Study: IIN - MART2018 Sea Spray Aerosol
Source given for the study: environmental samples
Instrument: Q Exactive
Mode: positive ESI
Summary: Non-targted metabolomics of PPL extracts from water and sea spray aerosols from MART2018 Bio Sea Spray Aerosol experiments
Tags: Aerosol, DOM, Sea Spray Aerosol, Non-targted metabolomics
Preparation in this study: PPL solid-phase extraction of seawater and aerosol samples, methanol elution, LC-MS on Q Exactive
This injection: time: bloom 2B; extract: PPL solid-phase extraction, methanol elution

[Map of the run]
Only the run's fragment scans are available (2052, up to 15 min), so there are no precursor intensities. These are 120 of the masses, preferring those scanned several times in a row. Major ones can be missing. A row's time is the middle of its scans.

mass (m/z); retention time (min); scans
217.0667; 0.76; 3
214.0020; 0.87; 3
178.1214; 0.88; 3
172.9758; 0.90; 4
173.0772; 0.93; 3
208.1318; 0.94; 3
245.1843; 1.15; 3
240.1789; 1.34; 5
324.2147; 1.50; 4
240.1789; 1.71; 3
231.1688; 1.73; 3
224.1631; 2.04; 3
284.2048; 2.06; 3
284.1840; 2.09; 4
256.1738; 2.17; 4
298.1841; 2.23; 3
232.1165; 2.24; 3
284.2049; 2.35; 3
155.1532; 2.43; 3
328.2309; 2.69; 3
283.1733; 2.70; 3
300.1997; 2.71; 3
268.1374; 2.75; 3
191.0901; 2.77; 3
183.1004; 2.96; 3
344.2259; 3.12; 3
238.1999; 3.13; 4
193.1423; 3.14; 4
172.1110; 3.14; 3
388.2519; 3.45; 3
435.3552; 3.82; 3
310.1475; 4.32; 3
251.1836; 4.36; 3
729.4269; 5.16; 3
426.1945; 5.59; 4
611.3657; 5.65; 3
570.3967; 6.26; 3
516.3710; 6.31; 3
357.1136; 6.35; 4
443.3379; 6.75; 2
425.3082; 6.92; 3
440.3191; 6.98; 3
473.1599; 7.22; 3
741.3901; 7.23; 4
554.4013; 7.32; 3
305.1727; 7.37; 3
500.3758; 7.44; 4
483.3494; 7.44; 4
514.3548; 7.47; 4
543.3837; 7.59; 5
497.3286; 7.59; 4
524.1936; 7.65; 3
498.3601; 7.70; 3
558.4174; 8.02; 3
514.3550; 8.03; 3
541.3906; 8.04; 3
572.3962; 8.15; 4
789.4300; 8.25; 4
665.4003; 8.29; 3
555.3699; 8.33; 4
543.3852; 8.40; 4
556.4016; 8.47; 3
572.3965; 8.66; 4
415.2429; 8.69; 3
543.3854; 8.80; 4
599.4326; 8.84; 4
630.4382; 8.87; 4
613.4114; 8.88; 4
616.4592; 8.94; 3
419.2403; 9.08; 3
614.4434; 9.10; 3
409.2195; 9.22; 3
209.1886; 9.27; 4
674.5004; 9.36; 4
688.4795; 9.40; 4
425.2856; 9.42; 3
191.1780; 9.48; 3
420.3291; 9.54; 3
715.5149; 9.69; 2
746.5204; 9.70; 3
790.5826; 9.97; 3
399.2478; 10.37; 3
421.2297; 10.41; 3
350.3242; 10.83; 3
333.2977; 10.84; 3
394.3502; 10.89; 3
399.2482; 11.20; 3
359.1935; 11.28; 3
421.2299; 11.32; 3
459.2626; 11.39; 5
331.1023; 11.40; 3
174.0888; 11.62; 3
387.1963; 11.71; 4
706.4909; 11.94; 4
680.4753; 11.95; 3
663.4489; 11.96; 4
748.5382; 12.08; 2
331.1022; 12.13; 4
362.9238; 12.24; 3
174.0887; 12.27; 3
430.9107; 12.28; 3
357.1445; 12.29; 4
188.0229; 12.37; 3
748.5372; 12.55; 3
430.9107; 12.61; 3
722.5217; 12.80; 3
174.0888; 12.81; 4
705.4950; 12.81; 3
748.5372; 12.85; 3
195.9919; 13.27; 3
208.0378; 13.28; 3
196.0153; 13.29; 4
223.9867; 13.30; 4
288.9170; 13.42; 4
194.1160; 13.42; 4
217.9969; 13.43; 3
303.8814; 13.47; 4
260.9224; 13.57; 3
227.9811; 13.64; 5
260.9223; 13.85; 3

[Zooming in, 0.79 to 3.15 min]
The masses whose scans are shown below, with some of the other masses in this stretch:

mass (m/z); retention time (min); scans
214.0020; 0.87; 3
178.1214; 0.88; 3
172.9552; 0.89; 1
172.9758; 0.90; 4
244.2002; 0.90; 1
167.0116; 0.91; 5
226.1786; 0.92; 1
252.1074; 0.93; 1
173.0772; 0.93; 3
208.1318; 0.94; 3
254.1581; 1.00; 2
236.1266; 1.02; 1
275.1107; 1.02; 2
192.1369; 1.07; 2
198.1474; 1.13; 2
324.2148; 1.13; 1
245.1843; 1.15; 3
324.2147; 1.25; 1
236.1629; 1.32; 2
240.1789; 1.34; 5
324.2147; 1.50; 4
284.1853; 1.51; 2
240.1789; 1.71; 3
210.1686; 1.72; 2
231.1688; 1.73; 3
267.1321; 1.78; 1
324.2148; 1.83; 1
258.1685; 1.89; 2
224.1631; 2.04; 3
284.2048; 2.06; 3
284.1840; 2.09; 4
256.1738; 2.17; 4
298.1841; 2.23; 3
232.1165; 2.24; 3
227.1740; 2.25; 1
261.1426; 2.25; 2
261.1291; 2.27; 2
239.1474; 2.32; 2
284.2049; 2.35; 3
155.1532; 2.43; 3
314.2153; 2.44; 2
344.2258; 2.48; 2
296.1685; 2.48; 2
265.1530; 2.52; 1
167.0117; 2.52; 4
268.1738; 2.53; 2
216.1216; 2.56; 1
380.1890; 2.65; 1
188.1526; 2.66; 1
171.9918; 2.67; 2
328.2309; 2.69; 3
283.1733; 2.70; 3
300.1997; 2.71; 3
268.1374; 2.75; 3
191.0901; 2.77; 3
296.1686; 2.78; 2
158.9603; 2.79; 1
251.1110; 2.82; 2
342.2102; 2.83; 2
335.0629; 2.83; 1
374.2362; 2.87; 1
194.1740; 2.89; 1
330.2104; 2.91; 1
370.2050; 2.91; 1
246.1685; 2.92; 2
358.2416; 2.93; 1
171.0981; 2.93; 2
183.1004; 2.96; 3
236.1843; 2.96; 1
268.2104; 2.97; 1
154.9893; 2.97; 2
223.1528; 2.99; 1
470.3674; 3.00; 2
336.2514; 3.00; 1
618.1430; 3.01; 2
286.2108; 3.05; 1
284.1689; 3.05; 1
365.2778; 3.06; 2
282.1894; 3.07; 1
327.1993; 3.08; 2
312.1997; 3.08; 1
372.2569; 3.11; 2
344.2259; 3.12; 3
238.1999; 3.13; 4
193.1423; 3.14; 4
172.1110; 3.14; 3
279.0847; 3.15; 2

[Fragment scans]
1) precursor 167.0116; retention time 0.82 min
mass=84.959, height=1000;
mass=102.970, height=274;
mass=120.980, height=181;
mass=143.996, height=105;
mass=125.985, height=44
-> Reads as inorganic or metal-containing ion.

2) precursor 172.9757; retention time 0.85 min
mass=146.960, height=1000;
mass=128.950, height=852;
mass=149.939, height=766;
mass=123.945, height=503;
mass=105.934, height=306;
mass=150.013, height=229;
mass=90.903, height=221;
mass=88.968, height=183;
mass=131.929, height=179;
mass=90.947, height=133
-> Reads as inorganic or metal-containing ion.

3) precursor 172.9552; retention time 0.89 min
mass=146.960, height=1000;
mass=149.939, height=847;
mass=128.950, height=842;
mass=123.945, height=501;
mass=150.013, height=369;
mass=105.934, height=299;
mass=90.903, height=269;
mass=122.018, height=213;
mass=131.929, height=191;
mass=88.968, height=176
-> Reads as inorganic or metal-containing ion.

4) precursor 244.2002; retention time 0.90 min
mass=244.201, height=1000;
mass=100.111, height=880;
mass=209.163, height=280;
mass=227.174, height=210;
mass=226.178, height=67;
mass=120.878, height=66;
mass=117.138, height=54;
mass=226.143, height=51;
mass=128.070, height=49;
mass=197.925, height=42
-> [M+H]+ of C12H25N3O2; best candidate, uncertain: N'-(6-aminohexyl)hexanediamide, NCCCCCCNC(=O)CCCCC(N)=O.
Ranked candidates for C12H25N3O2 [M+H]+:
  N'-(6-aminohexyl)hexanediamide, NCCCCCCNC(=O)CCCCC(N)=O (51%)
  none of these (49%)
Assigned peaks:
  m/z 244.201 precursor
  m/z 227.174 C12H23N2O2+ (NH3 lost)
  m/z 209.163 C12H21N2O+ (H2O + NH3 lost)
  m/z 128.070 C6H10NO2+
  m/z 117.138 C6H17N2+
  m/z 100.111 C6H14N+

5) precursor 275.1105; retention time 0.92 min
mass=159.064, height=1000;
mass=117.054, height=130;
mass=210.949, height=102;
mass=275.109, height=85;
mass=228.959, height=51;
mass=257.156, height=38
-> Best ion formula, uncertain: C12H19O7+.
Ranked candidates for C12H18O7 [M+H]+:
  2,3-diacetyloxypropyl 4-oxopentanoate, CC(=O)CCC(=O)OCC(COC(C)=O)OC(C)=O (15%)
  CC(=O)CCC(=O)OC(COC(C)=O)COC(C)=O (in silico) (7%)
  none of these (78%)
Assigned peaks:
  m/z 275.109 precursor
  m/z 159.064 C7H11O4+
  m/z 117.054 C5H9O3+

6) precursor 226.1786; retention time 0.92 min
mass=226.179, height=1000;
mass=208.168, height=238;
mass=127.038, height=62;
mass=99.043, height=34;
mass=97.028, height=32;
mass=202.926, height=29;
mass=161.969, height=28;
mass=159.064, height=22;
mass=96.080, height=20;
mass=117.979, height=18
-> C13H24NO2+; most likely C13H23NO2 as [M+H]+. No structure assigned.
Assigned peaks:
  m/z 226.179 precursor
  m/z 208.168 C13H22NO+ (H2O lost)
  m/z 99.043 C5H7O2+
  m/z 97.028 C5H5O2+
  m/z 96.080 C6H10N+

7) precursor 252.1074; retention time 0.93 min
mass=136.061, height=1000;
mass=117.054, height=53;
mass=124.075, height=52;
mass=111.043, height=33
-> [M+H]+ of C10H13N5O3; best candidate, uncertain: Deoxyadenosine, Nc1ncnc2c1ncn2C1CC(O)C(CO)O1.
Ranked candidates for C10H13N5O3 [M+H]+:
  Deoxyadenosine, Nc1ncnc2c1ncn2C1CC(O)C(CO)O1 (55%)
  5'-deoxyadenosine, CC1OC(n2cnc3c(N)ncnc32)C(O)C1O (5%)
  none of these (40%)
Assigned peaks:
  m/z 136.061 C5H6N5+
  m/z 124.075 C7H10NO+
  m/z 117.054 C5H9O3+

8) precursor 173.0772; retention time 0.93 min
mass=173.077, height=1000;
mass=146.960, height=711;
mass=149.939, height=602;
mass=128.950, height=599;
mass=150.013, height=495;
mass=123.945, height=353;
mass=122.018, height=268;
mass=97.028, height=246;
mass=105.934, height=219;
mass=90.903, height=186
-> Best ion formula, uncertain: C6H14NaO4+. Another ion of the same compound would help confirm this. Much of the strong signal is not assigned to this ion.

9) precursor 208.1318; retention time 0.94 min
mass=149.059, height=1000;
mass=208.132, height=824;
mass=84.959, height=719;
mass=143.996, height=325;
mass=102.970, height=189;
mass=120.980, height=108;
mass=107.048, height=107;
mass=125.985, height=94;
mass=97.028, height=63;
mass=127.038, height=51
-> Best ion formula, uncertain: C12H18NO2+.

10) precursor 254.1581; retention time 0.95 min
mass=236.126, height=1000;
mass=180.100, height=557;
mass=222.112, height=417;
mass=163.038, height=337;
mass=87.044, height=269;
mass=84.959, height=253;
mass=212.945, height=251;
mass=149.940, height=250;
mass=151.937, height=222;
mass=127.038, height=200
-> Best ion formula, uncertain: C10H24NO6+. This spectrum alone may not be enough to confirm it.

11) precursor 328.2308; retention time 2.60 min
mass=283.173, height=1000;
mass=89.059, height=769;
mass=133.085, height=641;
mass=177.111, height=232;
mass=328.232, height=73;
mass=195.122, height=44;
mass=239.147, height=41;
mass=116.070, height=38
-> [M+NH4]+ of C14H30O7; best candidate, uncertain: CCOCCOCCOCCOCCOCCOCCO. Class: Organooxygen compounds.
Ranked candidates for C14H30O7 [M+NH4]+:
  CCOCCOCCOCCOCCOCCOCCO (63%)
  none of these (37%)
Assigned peaks:
  m/z 328.232 precursor
  m/z 283.173 C12H27O7+ (C2H7N lost)
  m/z 239.147 C10H23O6+ (C4H11NO lost)
  m/z 195.122 C8H19O5+
  m/z 177.111 C8H17O4+
  m/z 133.085 C6H13O3+
  m/z 89.059 C4H9O2+

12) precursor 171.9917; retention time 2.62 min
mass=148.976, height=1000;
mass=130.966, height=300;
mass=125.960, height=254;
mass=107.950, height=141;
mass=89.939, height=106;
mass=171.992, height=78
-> Reads as inorganic or metal-containing ion.

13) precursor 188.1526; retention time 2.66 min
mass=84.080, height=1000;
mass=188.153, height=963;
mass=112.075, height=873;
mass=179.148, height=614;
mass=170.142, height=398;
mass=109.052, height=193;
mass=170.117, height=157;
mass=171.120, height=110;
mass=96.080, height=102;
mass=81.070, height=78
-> Losses from the precursor: H2O to 170.142. Formula: undetermined. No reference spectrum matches.

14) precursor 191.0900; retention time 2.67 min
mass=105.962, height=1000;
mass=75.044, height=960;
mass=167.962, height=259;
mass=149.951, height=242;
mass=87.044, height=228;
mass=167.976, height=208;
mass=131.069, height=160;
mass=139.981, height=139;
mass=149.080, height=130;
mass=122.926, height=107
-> The ion is C8H15O5+. Possibly formed in the source. Much of the strong signal is not assigned to this ion.

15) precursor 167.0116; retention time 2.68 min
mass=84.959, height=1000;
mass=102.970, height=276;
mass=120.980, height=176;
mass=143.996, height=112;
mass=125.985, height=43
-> Reads as inorganic or metal-containing ion.

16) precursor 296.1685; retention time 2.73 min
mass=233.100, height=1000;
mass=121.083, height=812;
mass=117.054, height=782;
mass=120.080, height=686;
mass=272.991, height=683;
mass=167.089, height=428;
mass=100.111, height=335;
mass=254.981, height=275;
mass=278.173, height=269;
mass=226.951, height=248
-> The ion is C12H26NO7+. A better scan would help confirm this.
Assigned peaks:
  m/z 233.100 C10H17O6+
  m/z 117.054 C5H9O3+

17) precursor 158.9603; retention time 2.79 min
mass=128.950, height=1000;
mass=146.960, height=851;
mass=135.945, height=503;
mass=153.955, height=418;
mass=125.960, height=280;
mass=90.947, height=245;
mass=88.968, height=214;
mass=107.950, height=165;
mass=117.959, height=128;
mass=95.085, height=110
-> Reads as inorganic or metal-containing ion.

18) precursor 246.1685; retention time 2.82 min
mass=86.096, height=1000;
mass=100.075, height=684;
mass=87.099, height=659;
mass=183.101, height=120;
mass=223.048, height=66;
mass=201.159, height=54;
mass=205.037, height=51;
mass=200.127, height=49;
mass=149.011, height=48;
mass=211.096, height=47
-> Best ion formula, uncertain: C12H24NO4+.
Assigned peaks:
  m/z 200.127 C10H18NO3+ (C2H6O lost)
  m/z 183.101 C10H15O3+
  m/z 100.075 C5H10NO+
  m/z 86.096 C5H12N+

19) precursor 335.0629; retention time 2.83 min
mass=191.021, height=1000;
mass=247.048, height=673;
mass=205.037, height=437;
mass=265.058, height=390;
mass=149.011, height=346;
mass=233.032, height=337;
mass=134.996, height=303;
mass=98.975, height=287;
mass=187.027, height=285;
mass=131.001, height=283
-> Reads as metal adduct ion.

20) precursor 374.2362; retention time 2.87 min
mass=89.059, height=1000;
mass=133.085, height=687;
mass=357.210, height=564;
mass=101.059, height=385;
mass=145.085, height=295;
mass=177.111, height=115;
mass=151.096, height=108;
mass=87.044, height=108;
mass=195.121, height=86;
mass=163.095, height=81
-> Tentatively 1,3-bis[2-[2-(2-hydroxyethoxy)ethoxy]ethoxy]propan-2-ol, OCCOCCOCCOCC(O)COCCOCCOCCO or a related isomer (C15H32O9, [M+NH4]+). Class: Glycerolipids.
Ranked candidates for C15H32O9 [M+NH4]+:
  1,3-bis[2-[2-(2-hydroxyethoxy)ethoxy]ethoxy]propan-2-ol, OCCOCCOCCOCC(O)COCCOCCOCCO (32%)
  OCCOCCOCC(COCCOCCO)OCCOCCO (7%)
  OCCOCCOCCOCCOCCOCCOCC(O)CO (4%)
  none of these (57%)
Assigned peaks:
  m/z 357.210 C15H33O9+ (NH3 lost)
  m/z 195.121 C8H19O5+
  m/z 177.111 C8H17O4+
  m/z 163.095 C7H15O4+
  m/z 151.096 C6H15O4+
  m/z 145.085 C7H13O3+
  m/z 133.085 C6H13O3+
  m/z 101.059 C5H9O2+
  m/z 89.059 C4H9O2+
  m/z 87.044 C4H7O2+

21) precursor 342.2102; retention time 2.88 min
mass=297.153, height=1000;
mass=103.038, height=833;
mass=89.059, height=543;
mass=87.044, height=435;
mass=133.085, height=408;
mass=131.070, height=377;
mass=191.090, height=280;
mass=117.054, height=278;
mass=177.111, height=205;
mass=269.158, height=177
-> Tentatively CCOC(=O)COCCOCCOCCOCCOCCO or a related isomer (C14H28O8, [M+NH4]+).
Ranked candidates for C14H28O8 [M+NH4]+:
  CCOC(=O)COCCOCCOCCOCCOCCO (42%)
  none of these (58%)
Assigned peaks:
  m/z 297.153 C12H25O8+ (C2H7N lost)
  m/z 269.158 C11H25O7+ (C3H7NO lost)
  m/z 177.111 C8H17O4+
  m/z 133.085 C6H13O3+
  m/z 131.070 C6H11O3+
  m/z 117.054 C5H9O3+
  m/z 103.038 C4H7O3+
  m/z 89.059 C4H9O2+
  m/z 87.044 C4H7O2+

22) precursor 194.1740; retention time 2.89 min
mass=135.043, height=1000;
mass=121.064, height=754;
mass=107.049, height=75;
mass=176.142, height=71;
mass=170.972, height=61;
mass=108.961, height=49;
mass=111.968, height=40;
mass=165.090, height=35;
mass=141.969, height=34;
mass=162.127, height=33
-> Formula: undetermined. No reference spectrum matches.

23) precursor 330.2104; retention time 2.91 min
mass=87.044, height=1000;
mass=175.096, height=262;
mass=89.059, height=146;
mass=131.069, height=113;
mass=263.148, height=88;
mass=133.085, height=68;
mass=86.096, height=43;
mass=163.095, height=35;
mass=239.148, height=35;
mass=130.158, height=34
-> C13H32NO8+; most likely C13H28O8 as [M+NH4]+. No structure assigned. Class: Organooxygen compounds.
Ranked candidates for C13H28O8 [M+NH4]+:
  OCCOCCOCCOCCOCCOCC(O)CO (6%)
  COC(O)COCCOCCOCCOCCOCCO (5%)
  none of these (89%)
Assigned peaks:
  m/z 263.148 C12H23O6+
  m/z 175.096 C8H15O4+
  m/z 133.085 C6H13O3+
  m/z 131.069 C6H11O3+
  m/z 89.059 C4H9O2+
  m/z 87.044 C4H7O2+

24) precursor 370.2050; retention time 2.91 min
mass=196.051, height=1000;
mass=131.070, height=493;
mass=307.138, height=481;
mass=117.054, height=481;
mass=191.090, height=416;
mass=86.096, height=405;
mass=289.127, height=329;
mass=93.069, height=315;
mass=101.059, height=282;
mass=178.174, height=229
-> By mass alone: 131.070 C6H11O3+, 117.054 C5H9O3+, 101.059 C5H9O2+, 93.069 C7H9+, 86.096 C5H12N+. Commonly read as 86.096 (leucine or isoleucine immonium), though other structures fit. Formula: undetermined. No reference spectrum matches.

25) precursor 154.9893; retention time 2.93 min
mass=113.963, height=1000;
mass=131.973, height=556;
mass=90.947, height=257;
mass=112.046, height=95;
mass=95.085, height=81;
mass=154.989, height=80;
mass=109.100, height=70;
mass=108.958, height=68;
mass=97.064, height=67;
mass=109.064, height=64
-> Reads as iron adduct ion (FeC4H7N2O+).

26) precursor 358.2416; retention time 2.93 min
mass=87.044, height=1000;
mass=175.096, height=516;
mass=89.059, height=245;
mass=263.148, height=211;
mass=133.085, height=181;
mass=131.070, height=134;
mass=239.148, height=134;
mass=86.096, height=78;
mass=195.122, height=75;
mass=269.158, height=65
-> By mass alone: 133.085 C6H13O3+, 131.070 C6H11O3+, 89.059 C4H9O2+, 87.044 C4H7O2+, 86.096 C5H12N+. Commonly read as 133.085 (polyethylene glycol unit), 89.059 (polyethylene glycol unit), though other structures fit. Formula: undetermined. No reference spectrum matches.

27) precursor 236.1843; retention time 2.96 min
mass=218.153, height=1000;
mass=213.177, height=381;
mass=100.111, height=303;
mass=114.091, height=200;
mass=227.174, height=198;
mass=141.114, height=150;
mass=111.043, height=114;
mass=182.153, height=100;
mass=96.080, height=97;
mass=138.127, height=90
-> Losses from the precursor: 3 H2O to 182.153. By mass alone: 100.111 C6H14N+. Formula: undetermined. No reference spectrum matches.

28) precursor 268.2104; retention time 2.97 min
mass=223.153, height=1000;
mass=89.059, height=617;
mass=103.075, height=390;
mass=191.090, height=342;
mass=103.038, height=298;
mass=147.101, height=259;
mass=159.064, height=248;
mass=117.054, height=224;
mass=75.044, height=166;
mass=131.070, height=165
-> C12H30NO5+; most likely C12H26O5 as [M+NH4]+. No structure assigned.
Assigned peaks:
  m/z 223.153 C10H23O5+ (C2H7N lost)
  m/z 147.101 C7H15O3+
  m/z 131.070 C6H11O3+
  m/z 117.054 C5H9O3+
  m/z 103.075 C5H11O2+
  m/z 103.038 C4H7O3+
  m/z 89.059 C4H9O2+
  m/z 75.044 C3H7O2+

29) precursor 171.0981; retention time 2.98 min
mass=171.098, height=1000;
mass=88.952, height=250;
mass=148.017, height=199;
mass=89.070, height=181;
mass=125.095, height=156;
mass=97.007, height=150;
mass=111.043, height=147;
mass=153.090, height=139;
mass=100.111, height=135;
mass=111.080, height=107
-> By mass alone: 111.043 C6H7O2+. Formula: undetermined. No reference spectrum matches.

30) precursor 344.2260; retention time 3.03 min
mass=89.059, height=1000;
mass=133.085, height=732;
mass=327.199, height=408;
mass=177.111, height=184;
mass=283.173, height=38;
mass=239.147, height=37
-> [M+NH4]+ of C14H30O8: heptaethylene glycol, OCCOCCOCCOCCOCCOCCOCCO. Class: Organooxygen compounds.
Ranked candidates for C14H30O8 [M+NH4]+:
  heptaethylene glycol, OCCOCCOCCOCCOCCOCCOCCO (96%)
  none of these (4%)
Assigned peaks:
  m/z 327.199 C14H31O8+ (NH3 lost)
  m/z 177.111 C8H17O4+ from *CCOCCOCCOCCO
  m/z 133.085 C6H13O3+ from *CCOCCOCCO
  m/z 89.059 C4H9O2+ from *CCOCCO

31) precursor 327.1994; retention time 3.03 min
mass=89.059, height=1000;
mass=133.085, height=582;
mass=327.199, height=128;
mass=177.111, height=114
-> Elutes with scan 30, and the two masses fit one molecule, C14H30O8, as [M+NH4]+ there and [M+H]+ here. That would make the ion C14H31O8+.
Assigned peaks:
  m/z 327.199 precursor
  m/z 177.111 C8H17O4+
  m/z 133.085 C6H13O3+
  m/z 89.059 C4H9O2+

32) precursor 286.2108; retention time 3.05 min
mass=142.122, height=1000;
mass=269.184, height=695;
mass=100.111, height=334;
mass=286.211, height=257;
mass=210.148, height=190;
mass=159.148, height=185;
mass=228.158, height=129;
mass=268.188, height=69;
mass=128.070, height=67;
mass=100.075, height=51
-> C14H28N3O3+; most likely C14H27N3O3 as [M+H]+. No structure assigned.
Ranked candidates for C14H27N3O3 [M+H]+:
  CC(=O)NCCCCCCNC(=O)CCCCC(N)=O (in silico) (19%)
  none of these (81%)
Assigned peaks:
  m/z 286.211 precursor
  m/z 269.184 C14H25N2O3+ (NH3 lost)
  m/z 228.158 C12H22NO3+ (C2H6N2 lost)
  m/z 210.148 C12H20NO2+ (C2H8N2O lost)
  m/z 159.148 C8H19N2O+
  m/z 142.122 C8H16NO+
  m/z 128.070 C6H10NO2+
  m/z 100.111 C6H14N+
  m/z 100.075 C5H10NO+

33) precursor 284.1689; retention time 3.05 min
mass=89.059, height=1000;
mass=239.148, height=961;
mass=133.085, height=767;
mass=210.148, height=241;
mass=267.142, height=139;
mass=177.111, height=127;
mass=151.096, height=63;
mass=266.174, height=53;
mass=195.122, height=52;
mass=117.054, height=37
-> C11H26NO7+; most likely C11H22O7 as [M+NH4]+. No structure assigned.
Ranked candidates for C11H22O7 [M+NH4]+:
  O=COCCOCCOCCOCCOCCO (in silico) (21%)
  none of these (79%)
Assigned peaks:
  m/z 267.142 C11H23O7+ (NH3 lost)
  m/z 239.148 C10H23O6+ (CH3NO lost)
  m/z 195.122 C8H19O5+ (C3H7NO2 lost)
  m/z 177.111 C8H17O4+
  m/z 151.096 C6H15O4+
  m/z 133.085 C6H13O3+
  m/z 89.059 C4H9O2+

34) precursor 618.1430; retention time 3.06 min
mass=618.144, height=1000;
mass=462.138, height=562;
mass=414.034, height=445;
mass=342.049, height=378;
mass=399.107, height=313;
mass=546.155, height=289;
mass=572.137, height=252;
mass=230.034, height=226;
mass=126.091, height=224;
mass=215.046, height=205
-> C26H24F3N7O6P+ fits the precursor's mass; [M+H]+ of C26H23F3N7O6P. Structure not assigned.
Assigned peaks:
  m/z 618.144 precursor
  m/z 572.137 C25H22F3N7O4P+ (CH2O2 lost)
  m/z 126.091 C7H12NO+

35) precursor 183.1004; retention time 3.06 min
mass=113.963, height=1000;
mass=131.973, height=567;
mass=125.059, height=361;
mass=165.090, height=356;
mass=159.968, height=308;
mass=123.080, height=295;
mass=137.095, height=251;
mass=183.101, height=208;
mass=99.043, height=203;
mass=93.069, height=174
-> C10H15O3+; most likely C10H14O3 as [M+H]+. No structure assigned.
Assigned peaks:
  m/z 183.101 precursor
  m/z 165.090 C10H13O2+ (H2O lost)
  m/z 137.095 C9H13O+ (CH2O2 lost)
  m/z 125.059 C7H9O2+ (C3H6O lost)
  m/z 123.080 C8H11O+ (C2H4O2 lost)
  m/z 99.043 C5H7O2+ (C5H8O lost)
  m/z 93.069 C7H9+ (C3H6O3 lost)

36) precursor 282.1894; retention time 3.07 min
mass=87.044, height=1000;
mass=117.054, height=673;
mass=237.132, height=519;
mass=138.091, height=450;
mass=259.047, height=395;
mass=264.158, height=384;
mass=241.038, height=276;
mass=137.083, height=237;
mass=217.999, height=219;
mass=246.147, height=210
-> Best ion formula, uncertain: C12H28NO6+.
Assigned peaks:
  m/z 237.132 C10H21O6+ (C2H7N lost)
  m/z 117.054 C5H9O3+
  m/z 87.044 C4H7O2+

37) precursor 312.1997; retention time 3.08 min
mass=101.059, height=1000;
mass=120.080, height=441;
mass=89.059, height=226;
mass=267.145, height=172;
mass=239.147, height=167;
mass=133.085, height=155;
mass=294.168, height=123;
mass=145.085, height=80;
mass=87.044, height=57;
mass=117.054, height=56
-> The ion is C13H30NO7+.
Assigned peaks:
  m/z 239.147 C10H23O6+ (C3H7NO lost)
  m/z 145.085 C7H13O3+
  m/z 133.085 C6H13O3+
  m/z 117.054 C5H9O3+
  m/z 101.059 C5H9O2+
  m/z 89.059 C4H9O2+
  m/z 87.044 C4H7O2+

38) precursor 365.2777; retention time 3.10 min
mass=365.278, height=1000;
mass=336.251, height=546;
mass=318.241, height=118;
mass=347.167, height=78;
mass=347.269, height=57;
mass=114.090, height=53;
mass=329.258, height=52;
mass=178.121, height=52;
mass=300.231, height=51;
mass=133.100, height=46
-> C21H37N2O3+; most likely C21H36N2O3 as [M+H]+. No structure assigned.
Assigned peaks:
  m/z 365.278 precursor
  m/z 336.251 C20H34NO3+ (CH3N lost)
  m/z 318.241 C20H32NO2+ (CH5NO lost)
  m/z 300.231 C20H30NO+
  m/z 178.121 C11H16NO+
  m/z 133.100 C10H13+
  m/z 114.090 C6H12NO+

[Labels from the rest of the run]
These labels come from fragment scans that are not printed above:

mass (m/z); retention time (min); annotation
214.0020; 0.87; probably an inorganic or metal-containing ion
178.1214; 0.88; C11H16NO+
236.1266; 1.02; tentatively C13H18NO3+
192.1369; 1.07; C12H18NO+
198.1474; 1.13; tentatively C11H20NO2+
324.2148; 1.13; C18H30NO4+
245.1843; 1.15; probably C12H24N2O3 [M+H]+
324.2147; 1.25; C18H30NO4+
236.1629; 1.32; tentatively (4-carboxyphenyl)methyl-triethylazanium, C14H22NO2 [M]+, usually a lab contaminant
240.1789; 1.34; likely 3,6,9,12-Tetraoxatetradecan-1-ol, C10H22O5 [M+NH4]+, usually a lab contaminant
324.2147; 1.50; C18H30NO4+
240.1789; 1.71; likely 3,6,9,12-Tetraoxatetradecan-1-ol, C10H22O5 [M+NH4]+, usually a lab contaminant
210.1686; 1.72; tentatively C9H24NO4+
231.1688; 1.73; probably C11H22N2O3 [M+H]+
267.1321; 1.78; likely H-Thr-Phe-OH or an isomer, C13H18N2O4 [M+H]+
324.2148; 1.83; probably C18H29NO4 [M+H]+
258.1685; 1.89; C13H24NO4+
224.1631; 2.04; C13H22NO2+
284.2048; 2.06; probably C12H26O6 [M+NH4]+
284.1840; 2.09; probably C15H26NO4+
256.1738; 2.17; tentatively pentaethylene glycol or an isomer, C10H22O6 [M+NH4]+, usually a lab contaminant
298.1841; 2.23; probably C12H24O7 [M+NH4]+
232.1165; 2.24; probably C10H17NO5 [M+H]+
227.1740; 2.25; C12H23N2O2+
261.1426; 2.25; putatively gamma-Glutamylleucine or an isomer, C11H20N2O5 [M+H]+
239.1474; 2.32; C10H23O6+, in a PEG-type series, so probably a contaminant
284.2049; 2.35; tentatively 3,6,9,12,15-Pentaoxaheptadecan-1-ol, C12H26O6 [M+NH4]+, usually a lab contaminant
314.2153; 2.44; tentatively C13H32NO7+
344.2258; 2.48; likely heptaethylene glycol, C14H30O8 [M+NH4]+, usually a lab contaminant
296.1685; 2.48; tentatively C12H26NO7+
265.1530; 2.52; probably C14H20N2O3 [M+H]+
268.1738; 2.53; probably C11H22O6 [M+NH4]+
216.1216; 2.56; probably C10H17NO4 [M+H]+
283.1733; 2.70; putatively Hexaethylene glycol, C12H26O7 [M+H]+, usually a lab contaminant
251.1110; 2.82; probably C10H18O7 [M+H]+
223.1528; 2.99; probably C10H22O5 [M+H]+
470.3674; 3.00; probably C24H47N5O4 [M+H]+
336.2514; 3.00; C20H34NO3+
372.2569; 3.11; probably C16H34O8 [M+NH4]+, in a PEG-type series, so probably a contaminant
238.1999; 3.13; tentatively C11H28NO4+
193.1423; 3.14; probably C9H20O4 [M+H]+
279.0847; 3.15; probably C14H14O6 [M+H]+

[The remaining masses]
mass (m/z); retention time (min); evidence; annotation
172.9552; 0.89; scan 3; probably an inorganic or metal-containing ion
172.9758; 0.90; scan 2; probably an inorganic or metal-containing ion
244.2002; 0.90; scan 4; tentatively N'-(6-aminohexyl)hexanediamide, C12H25N3O2 [M+H]+, usually a lab contaminant
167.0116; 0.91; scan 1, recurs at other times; probably an inorganic or metal-containing ion (perhaps background, or a peak's tail)
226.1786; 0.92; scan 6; probably C13H23NO2 [M+H]+
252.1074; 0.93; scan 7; tentatively Deoxyadenosine, C10H13N5O3 [M+H]+
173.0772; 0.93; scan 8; tentatively C6H14NaO4+ (the spectrum may be mixed)
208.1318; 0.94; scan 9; tentatively C12H18NO2+
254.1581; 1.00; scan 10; tentatively C10H24NO6+
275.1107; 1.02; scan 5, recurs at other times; tentatively C12H19O7+ (perhaps background, or a peak's tail)
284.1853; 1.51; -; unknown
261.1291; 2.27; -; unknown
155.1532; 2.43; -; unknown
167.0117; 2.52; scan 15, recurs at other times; probably an inorganic or metal-containing ion (perhaps background, or a peak's tail)
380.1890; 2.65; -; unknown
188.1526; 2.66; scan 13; unknown
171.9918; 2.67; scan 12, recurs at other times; probably an inorganic or metal-containing ion (perhaps background, or a peak's tail)
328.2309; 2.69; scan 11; tentatively CCOCCOCCOCCOCCOCCOCCO, C14H30O7 [M+NH4]+, usually a lab contaminant
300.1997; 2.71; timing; probably [M+NH4]+ of the molecule that gives 283.1733 (putatively Hexaethylene glycol), usually a lab contaminant
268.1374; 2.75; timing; probably [M+NH4]+ of the molecule that gives 251.1110 (C10H18O7)
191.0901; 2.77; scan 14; probably C8H15O5+ (the spectrum may be mixed)
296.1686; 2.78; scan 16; probably C12H26NO7+
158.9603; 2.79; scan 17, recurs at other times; probably an inorganic or metal-containing ion (perhaps background, or a peak's tail)
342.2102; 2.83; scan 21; tentatively CCOC(=O)COCCOCCOCCOCCOCCO or an isomer, C14H28O8 [M+NH4]+, usually a lab contaminant
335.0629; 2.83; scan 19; probably a metal adduct ion
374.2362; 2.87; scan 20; tentatively 1,3-bis[2-[2-(2-hydroxyethoxy)ethoxy]ethoxy]propan-2-ol or an isomer, C15H32O9 [M+NH4]+, usually a lab contaminant
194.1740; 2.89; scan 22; unknown
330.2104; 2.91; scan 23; probably C13H28O8 [M+NH4]+, in a PEG-type series, so probably a contaminant
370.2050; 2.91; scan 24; unknown
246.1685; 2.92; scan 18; tentatively C12H24NO4+
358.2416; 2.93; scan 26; unknown
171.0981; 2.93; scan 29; unknown
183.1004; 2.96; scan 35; probably C10H14O3 [M+H]+
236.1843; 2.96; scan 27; unknown
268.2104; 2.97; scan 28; probably C12H26O5 [M+NH4]+
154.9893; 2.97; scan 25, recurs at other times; probably an iron adduct ion (perhaps background, or a peak's tail)
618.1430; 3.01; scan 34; probably C26H23F3N7O6P [M+H]+
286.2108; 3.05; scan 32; probably C14H27N3O3 [M+H]+
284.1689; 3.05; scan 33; probably C11H22O7 [M+NH4]+, in a PEG-type series, so probably a contaminant
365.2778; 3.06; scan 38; probably C21H36N2O3 [M+H]+
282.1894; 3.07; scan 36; tentatively C12H28NO6+
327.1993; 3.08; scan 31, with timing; probably [M+H]+ of the molecule that gives 344.2259 (heptaethylene glycol), usually a lab contaminant
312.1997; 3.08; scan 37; C13H30NO7+
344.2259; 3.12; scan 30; heptaethylene glycol, C14H30O8 [M+NH4]+, usually a lab contaminant
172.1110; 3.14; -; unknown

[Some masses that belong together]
- At 2.70 min, 2 masses probably come from one molecule, putatively Hexaethylene glycol (C12H26O7), usually a lab contaminant: 283.1733 [M+H]+ and 300.1997 [M+NH4]+.
- At 2.82 min, 2 masses probably come from one molecule, C10H18O7: 251.1110 [M+H]+ and 268.1374 [M+NH4]+.
- At 3.12 min, 2 masses probably come from one molecule, heptaethylene glycol (C14H30O8), usually a lab contaminant: 344.2259 [M+NH4]+ and 327.1993 [M+H]+.